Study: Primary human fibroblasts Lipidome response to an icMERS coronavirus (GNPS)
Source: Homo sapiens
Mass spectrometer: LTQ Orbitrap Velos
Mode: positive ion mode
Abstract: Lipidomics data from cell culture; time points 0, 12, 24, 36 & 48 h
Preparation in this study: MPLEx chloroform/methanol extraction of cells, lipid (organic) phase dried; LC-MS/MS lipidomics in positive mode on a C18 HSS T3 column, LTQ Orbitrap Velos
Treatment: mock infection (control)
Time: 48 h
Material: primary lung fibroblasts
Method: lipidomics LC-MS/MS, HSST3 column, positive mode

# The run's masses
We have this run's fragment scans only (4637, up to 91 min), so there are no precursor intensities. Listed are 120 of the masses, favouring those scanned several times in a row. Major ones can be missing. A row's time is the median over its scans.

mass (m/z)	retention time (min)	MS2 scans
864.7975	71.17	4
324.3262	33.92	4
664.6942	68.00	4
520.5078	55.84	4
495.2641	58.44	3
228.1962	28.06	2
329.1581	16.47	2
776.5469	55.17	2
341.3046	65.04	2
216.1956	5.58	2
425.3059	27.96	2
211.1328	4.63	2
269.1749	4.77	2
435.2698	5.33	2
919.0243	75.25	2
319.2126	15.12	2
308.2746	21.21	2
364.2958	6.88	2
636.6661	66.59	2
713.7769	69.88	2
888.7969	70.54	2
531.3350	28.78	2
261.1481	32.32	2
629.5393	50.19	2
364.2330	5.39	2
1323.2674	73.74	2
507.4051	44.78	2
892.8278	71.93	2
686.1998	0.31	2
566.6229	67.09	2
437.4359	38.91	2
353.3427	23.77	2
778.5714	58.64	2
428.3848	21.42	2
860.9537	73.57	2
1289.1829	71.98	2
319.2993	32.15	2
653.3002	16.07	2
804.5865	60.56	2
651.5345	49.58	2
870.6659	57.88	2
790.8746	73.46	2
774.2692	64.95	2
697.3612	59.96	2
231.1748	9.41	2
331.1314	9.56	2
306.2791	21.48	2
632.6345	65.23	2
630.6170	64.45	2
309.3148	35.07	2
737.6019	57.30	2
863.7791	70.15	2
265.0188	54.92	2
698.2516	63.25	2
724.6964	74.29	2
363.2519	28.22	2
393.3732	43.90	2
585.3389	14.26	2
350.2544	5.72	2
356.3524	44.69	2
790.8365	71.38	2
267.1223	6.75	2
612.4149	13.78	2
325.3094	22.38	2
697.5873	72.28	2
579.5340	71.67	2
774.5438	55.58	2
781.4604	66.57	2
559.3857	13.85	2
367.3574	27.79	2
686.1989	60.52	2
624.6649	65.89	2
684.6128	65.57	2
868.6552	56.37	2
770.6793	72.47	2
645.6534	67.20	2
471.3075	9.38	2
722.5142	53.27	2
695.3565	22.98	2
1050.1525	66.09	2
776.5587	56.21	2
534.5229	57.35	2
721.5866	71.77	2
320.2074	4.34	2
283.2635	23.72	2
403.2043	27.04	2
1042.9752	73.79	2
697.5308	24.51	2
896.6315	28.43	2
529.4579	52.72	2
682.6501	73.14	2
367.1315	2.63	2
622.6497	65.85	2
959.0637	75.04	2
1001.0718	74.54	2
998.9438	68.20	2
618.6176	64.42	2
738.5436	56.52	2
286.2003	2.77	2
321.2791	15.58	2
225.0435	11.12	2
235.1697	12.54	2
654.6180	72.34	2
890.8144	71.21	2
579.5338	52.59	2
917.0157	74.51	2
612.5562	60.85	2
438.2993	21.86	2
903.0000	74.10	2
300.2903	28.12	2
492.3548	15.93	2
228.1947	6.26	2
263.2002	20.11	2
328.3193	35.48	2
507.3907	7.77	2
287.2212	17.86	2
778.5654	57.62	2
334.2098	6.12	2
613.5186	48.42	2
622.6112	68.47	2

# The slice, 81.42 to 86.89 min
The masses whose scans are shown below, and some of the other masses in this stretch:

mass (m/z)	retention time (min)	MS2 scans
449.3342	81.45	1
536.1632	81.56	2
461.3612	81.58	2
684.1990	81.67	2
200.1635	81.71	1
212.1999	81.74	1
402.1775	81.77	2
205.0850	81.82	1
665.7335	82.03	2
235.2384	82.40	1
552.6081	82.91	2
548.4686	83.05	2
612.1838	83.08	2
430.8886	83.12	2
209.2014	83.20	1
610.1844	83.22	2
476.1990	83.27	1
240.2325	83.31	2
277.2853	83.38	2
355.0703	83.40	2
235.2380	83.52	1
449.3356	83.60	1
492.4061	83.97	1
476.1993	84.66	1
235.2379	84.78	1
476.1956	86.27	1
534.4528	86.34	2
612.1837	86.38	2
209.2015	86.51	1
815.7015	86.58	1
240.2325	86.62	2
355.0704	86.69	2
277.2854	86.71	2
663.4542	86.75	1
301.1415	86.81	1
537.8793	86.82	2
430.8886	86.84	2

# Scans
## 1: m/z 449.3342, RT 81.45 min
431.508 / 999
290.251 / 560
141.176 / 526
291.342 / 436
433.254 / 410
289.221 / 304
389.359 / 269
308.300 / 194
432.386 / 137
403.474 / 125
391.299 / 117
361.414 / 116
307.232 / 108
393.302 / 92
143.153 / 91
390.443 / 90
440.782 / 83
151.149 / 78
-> Small ions: 151.149 C11H19+, 143.153 C8H19N2+.

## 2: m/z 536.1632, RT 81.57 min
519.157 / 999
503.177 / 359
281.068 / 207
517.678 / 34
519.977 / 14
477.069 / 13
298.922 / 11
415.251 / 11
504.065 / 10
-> Likely siloxane background ion. This scan alone may not settle the call.

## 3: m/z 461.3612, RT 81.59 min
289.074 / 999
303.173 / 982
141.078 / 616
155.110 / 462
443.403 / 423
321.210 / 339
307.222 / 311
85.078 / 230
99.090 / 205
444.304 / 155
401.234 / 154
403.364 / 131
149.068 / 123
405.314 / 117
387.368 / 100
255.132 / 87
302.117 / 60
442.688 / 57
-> Best ion formula, uncertain: C29H49O4+. This scan alone may not settle the call. Some main peaks are unassigned, so the spectrum may be mixed.

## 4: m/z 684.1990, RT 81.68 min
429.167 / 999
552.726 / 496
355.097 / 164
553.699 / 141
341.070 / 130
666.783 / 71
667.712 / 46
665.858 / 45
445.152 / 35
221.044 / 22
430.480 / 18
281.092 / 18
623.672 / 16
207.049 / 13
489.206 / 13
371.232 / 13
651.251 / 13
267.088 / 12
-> Likely siloxane background ion. This scan alone may not settle the call.

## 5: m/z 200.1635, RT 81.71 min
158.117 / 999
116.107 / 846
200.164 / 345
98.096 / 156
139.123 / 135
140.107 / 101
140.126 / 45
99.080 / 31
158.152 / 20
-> Mass differences fit C3H6 to 158.117. Assigned product ions: 158.117 C8H16NO2+, 116.107 C6H14NO+, 98.096 C6H12N+. Ion C11H22NO2+, likely [M+H]+ of C11H21NO2; structure open.

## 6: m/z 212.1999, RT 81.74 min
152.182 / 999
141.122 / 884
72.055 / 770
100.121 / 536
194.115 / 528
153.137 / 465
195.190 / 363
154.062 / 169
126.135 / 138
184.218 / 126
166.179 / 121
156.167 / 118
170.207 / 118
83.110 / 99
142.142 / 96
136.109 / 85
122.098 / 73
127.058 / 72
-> Best ion formula, uncertain: C13H26NO+. This scan alone may not settle the call. Some main peaks are unassigned, so the spectrum may be mixed.

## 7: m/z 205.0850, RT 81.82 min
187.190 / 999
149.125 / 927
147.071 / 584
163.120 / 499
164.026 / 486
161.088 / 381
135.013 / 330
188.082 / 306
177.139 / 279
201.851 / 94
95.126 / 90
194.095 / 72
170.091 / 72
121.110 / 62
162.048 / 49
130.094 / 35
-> Best ion formula, uncertain: C12H13O3+. This scan alone may not settle the call. Some main peaks are unassigned, so the spectrum may be mixed.

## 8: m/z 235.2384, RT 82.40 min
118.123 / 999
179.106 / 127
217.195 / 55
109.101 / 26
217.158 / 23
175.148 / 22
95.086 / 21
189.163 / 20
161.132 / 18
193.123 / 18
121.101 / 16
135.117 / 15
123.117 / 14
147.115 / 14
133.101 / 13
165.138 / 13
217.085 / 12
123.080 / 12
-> Ion formula C12H31N2O2+; adduct and structure open.

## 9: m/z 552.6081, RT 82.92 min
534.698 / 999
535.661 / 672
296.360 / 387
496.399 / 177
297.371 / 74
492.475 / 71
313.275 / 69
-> Likely inorganic or metal-containing ion. This scan alone may not settle the call.

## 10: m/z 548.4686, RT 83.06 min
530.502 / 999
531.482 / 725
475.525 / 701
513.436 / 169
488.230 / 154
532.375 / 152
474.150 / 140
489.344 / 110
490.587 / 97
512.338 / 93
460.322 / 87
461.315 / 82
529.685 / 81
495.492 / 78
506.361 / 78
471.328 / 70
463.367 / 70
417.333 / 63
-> Mass differences fit H2O + NH3 to 513.436. Best ion formula, uncertain: C34H62NO4+. This scan alone may not settle the call. Some main peaks are unassigned, so the spectrum may be mixed.

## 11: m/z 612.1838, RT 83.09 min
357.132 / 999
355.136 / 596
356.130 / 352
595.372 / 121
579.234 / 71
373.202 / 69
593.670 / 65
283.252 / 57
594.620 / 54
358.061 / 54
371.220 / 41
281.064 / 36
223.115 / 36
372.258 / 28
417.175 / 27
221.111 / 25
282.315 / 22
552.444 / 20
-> Formula candidates: C27H35NO13P+ 0.08.

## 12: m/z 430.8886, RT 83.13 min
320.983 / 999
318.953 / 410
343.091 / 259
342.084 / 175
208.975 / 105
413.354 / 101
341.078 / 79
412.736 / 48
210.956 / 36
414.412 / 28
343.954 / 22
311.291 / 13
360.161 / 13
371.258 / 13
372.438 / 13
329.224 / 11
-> Likely inorganic or metal-containing ion. This scan alone may not settle the call.

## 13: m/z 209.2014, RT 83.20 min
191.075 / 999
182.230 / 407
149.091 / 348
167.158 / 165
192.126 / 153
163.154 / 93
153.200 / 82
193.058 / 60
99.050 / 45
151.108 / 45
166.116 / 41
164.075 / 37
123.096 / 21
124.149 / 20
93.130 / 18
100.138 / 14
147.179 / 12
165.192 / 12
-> Ion formula C13H25N2+; adduct and structure open. This scan alone may not settle the call. Some main peaks are unassigned, so the spectrum may be mixed.

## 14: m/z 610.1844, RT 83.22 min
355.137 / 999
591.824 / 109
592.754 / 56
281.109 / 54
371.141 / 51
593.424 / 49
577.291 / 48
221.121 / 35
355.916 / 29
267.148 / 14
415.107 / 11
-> Likely siloxane background ion. This scan alone may not settle the call.

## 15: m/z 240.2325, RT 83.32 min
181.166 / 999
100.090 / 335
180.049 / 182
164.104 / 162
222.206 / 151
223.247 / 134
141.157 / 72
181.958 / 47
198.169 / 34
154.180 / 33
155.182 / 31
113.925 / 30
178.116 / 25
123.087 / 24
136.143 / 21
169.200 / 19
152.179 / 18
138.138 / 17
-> Best ion formula, uncertain: C15H30NO+. This scan alone may not settle the call. Some main peaks are unassigned, so the spectrum may be mixed.

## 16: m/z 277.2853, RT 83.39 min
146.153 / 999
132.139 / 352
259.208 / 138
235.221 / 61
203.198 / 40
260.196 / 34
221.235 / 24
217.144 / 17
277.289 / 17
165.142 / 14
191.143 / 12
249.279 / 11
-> Small ions: 146.153 C8H20NO+, 132.139 C7H18NO+.

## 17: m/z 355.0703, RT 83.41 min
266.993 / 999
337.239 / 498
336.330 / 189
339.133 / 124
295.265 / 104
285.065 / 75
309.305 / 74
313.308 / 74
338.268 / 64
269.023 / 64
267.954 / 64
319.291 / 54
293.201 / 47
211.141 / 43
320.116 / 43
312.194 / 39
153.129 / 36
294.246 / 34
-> Likely siloxane background ion. This scan alone may not settle the call.

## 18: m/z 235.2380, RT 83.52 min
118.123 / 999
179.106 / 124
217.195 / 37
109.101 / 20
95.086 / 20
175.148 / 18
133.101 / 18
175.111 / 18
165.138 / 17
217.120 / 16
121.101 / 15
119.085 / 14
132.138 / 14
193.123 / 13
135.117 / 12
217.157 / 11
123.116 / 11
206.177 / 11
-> Ion formula C12H31N2O2+; adduct and structure open.

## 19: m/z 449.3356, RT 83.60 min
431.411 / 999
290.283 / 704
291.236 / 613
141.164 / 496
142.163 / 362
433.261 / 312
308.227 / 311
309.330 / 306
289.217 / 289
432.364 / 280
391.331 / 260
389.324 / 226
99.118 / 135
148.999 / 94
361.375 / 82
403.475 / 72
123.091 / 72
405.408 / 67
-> Small ions: 141.164 C10H21+, 99.118 C7H15+.

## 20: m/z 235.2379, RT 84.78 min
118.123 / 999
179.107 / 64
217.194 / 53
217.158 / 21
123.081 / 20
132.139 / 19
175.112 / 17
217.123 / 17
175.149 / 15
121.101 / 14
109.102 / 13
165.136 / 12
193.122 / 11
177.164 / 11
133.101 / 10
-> Ion formula C12H31N2O2+; adduct and structure open.

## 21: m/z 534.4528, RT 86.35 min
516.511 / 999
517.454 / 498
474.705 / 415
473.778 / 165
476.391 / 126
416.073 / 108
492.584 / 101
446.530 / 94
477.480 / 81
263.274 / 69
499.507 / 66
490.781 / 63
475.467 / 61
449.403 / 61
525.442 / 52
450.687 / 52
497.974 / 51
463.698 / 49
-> Best ion formula, uncertain: C33H60NO4+. This scan alone may not settle the call.

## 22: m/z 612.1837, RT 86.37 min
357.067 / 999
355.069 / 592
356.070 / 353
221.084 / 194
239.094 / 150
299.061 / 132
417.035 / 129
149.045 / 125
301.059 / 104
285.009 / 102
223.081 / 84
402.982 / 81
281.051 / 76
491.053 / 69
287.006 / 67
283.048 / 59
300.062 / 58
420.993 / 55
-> Likely siloxane background ion. This scan alone may not settle the call.

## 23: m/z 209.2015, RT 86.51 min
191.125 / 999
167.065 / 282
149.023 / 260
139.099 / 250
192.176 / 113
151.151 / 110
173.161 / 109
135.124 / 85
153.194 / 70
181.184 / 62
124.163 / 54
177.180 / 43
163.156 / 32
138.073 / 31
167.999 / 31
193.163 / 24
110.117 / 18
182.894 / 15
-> Mass differences fit NH3 to 192.176. Ion formula C13H25N2+; adduct and structure open. This scan alone may not settle the call. Some main peaks are unassigned, so the spectrum may be mixed.

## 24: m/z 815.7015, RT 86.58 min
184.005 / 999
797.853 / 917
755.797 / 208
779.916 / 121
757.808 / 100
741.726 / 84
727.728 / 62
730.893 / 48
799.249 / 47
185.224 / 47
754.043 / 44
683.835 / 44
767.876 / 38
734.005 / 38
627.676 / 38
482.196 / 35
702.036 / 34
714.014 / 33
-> Best ion formula, uncertain: C47H96N2O6P+. This scan alone may not settle the call.

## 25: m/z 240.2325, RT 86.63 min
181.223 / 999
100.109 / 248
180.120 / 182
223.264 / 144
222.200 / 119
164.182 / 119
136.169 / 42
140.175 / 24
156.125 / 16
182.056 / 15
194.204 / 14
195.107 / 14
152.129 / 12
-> Best ion formula, uncertain: C15H30NO+. This scan alone may not settle the call. Some main peaks are unassigned, so the spectrum may be mixed.

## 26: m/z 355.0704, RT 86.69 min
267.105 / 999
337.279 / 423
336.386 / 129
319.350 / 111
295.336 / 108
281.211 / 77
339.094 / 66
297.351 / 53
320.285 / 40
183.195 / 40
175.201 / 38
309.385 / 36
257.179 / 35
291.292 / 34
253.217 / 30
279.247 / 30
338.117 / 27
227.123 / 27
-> Likely siloxane background ion. This scan alone may not settle the call.

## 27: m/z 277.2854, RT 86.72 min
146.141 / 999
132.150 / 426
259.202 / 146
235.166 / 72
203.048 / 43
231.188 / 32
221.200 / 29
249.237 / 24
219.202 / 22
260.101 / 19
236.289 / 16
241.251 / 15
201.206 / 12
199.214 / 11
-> Small ions: 146.141 C5H16N5+.

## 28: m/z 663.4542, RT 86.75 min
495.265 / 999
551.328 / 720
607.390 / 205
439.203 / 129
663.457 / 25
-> Mass differences fit C4H8 to 607.390. Assigned ions: 607.390 C38H56O4P+, 551.328 C34H48O4P+, 495.265 C30H40O4P+. Likely Tris(2,4-di-tert-butylphenyl)phosphate, CC(C)(C)c1ccc(OP(=O)(Oc2ccc(C(C)(C)C)cc2C(C)(C)C)Oc2ccc(C(C)(C)C)cc2C(C)(C)C)c(C(C)(C)C)c1 or a close isomer (C42H63O4P, [M+H]+). Likely class: Organic phosphoric acids and derivatives.
Candidates for C42H63O4P [M+H]+, with the chance of each:
- Tris(2,4-di-tert-butylphenyl)phosphate, CC(C)(C)c1ccc(OP(=O)(Oc2ccc(C(C)(C)C)cc2C(C)(C)C)Oc2ccc(C(C)(C)C)cc2C(C)(C)C)c(C(C)(C)C)c1 49%
- tris(3,5-ditert-butylphenyl) phosphate, CC(C)(C)c1cc(OP(=O)(Oc2cc(C(C)(C)C)cc(C(C)(C)C)c2)Oc2cc(C(C)(C)C)cc(C(C)(C)C)c2)cc(C(C)(C)C)c1 4%
- not listed 47%

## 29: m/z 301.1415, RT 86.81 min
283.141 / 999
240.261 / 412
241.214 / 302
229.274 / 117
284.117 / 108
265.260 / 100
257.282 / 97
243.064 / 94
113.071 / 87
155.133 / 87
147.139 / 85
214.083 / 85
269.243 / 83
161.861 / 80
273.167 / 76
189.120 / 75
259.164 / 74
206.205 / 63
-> Mass differences fit NH3 to 284.117. Small ions: 147.139 C8H19O2+.

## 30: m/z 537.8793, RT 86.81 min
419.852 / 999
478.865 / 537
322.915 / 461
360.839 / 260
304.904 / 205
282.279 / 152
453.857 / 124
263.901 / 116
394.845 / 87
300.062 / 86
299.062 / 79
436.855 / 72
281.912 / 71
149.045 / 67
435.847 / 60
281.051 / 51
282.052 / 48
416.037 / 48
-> Likely inorganic or metal-containing ion.

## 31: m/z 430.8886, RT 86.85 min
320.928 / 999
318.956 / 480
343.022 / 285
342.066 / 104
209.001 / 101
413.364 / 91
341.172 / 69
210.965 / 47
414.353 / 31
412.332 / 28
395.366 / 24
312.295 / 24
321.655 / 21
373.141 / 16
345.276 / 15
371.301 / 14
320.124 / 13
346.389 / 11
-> Likely inorganic or metal-containing ion. This scan alone may not settle the call.

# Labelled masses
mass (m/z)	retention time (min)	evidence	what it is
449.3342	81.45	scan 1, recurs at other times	no label (perhaps background, or a peak's tail)
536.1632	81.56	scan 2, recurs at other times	probably a siloxane background ion (perhaps background, or a peak's tail)
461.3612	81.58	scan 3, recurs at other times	tentatively C29H49O4+ (the spectrum may be mixed) (perhaps background, or a peak's tail)
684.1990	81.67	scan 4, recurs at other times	probably a siloxane background ion (perhaps background, or a peak's tail)
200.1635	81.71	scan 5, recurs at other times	probably C11H21NO2 [M+H]+ (perhaps background, or a peak's tail)
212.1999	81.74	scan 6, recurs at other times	tentatively C13H26NO+ (the spectrum may be mixed) (perhaps background, or a peak's tail)
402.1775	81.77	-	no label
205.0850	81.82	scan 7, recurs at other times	tentatively C12H13O3+ (the spectrum may be mixed) (perhaps background, or a peak's tail)
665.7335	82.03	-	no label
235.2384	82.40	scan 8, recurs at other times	C12H31N2O2+ (perhaps background, or a peak's tail)
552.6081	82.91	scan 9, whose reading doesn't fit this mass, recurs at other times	no label (perhaps background, or a peak's tail)
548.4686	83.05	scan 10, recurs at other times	tentatively C34H62NO4+ (the spectrum may be mixed) (perhaps background, or a peak's tail)
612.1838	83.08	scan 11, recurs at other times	no label (perhaps background, or a peak's tail)
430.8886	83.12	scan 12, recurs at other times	probably an inorganic or metal-containing ion (perhaps background, or a peak's tail)
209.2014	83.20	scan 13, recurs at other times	probably C13H25N2+ (the spectrum may be mixed) (perhaps background, or a peak's tail)
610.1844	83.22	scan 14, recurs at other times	probably a siloxane background ion (perhaps background, or a peak's tail)
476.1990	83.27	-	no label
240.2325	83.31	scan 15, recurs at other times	tentatively C15H30NO+ (the spectrum may be mixed) (perhaps background, or a peak's tail)
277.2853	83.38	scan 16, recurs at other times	no label (perhaps background, or a peak's tail)
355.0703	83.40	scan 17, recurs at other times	probably a siloxane background ion (perhaps background, or a peak's tail)
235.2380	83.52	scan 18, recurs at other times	C12H31N2O2+ (perhaps background, or a peak's tail)
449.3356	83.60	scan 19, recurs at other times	no label (perhaps background, or a peak's tail)
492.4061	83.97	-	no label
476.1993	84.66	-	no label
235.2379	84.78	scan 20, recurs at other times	C12H31N2O2+ (perhaps background, or a peak's tail)
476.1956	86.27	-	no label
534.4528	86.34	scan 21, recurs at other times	tentatively C33H60NO4+ (perhaps background, or a peak's tail)
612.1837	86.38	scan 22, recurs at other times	probably a siloxane background ion (perhaps background, or a peak's tail)
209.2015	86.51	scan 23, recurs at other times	probably C13H25N2+ (the spectrum may be mixed) (perhaps background, or a peak's tail)
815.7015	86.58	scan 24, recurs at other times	tentatively C47H96N2O6P+ (perhaps background, or a peak's tail)
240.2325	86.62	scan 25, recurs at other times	tentatively C15H30NO+ (the spectrum may be mixed) (perhaps background, or a peak's tail)
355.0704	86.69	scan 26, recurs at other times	probably a siloxane background ion (perhaps background, or a peak's tail)
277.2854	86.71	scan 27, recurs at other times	no label (perhaps background, or a peak's tail)
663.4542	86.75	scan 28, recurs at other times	likely Tris(2,4-di-tert-butylphenyl)phosphate or an isomer, C42H63O4P [M+H]+, usually a lab contaminant (perhaps background, or a peak's tail)
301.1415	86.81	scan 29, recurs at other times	no label (perhaps background, or a peak's tail)
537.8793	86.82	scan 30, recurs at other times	probably an inorganic or metal-containing ion (perhaps background, or a peak's tail)
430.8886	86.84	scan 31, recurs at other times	probably an inorganic or metal-containing ion (perhaps background, or a peak's tail)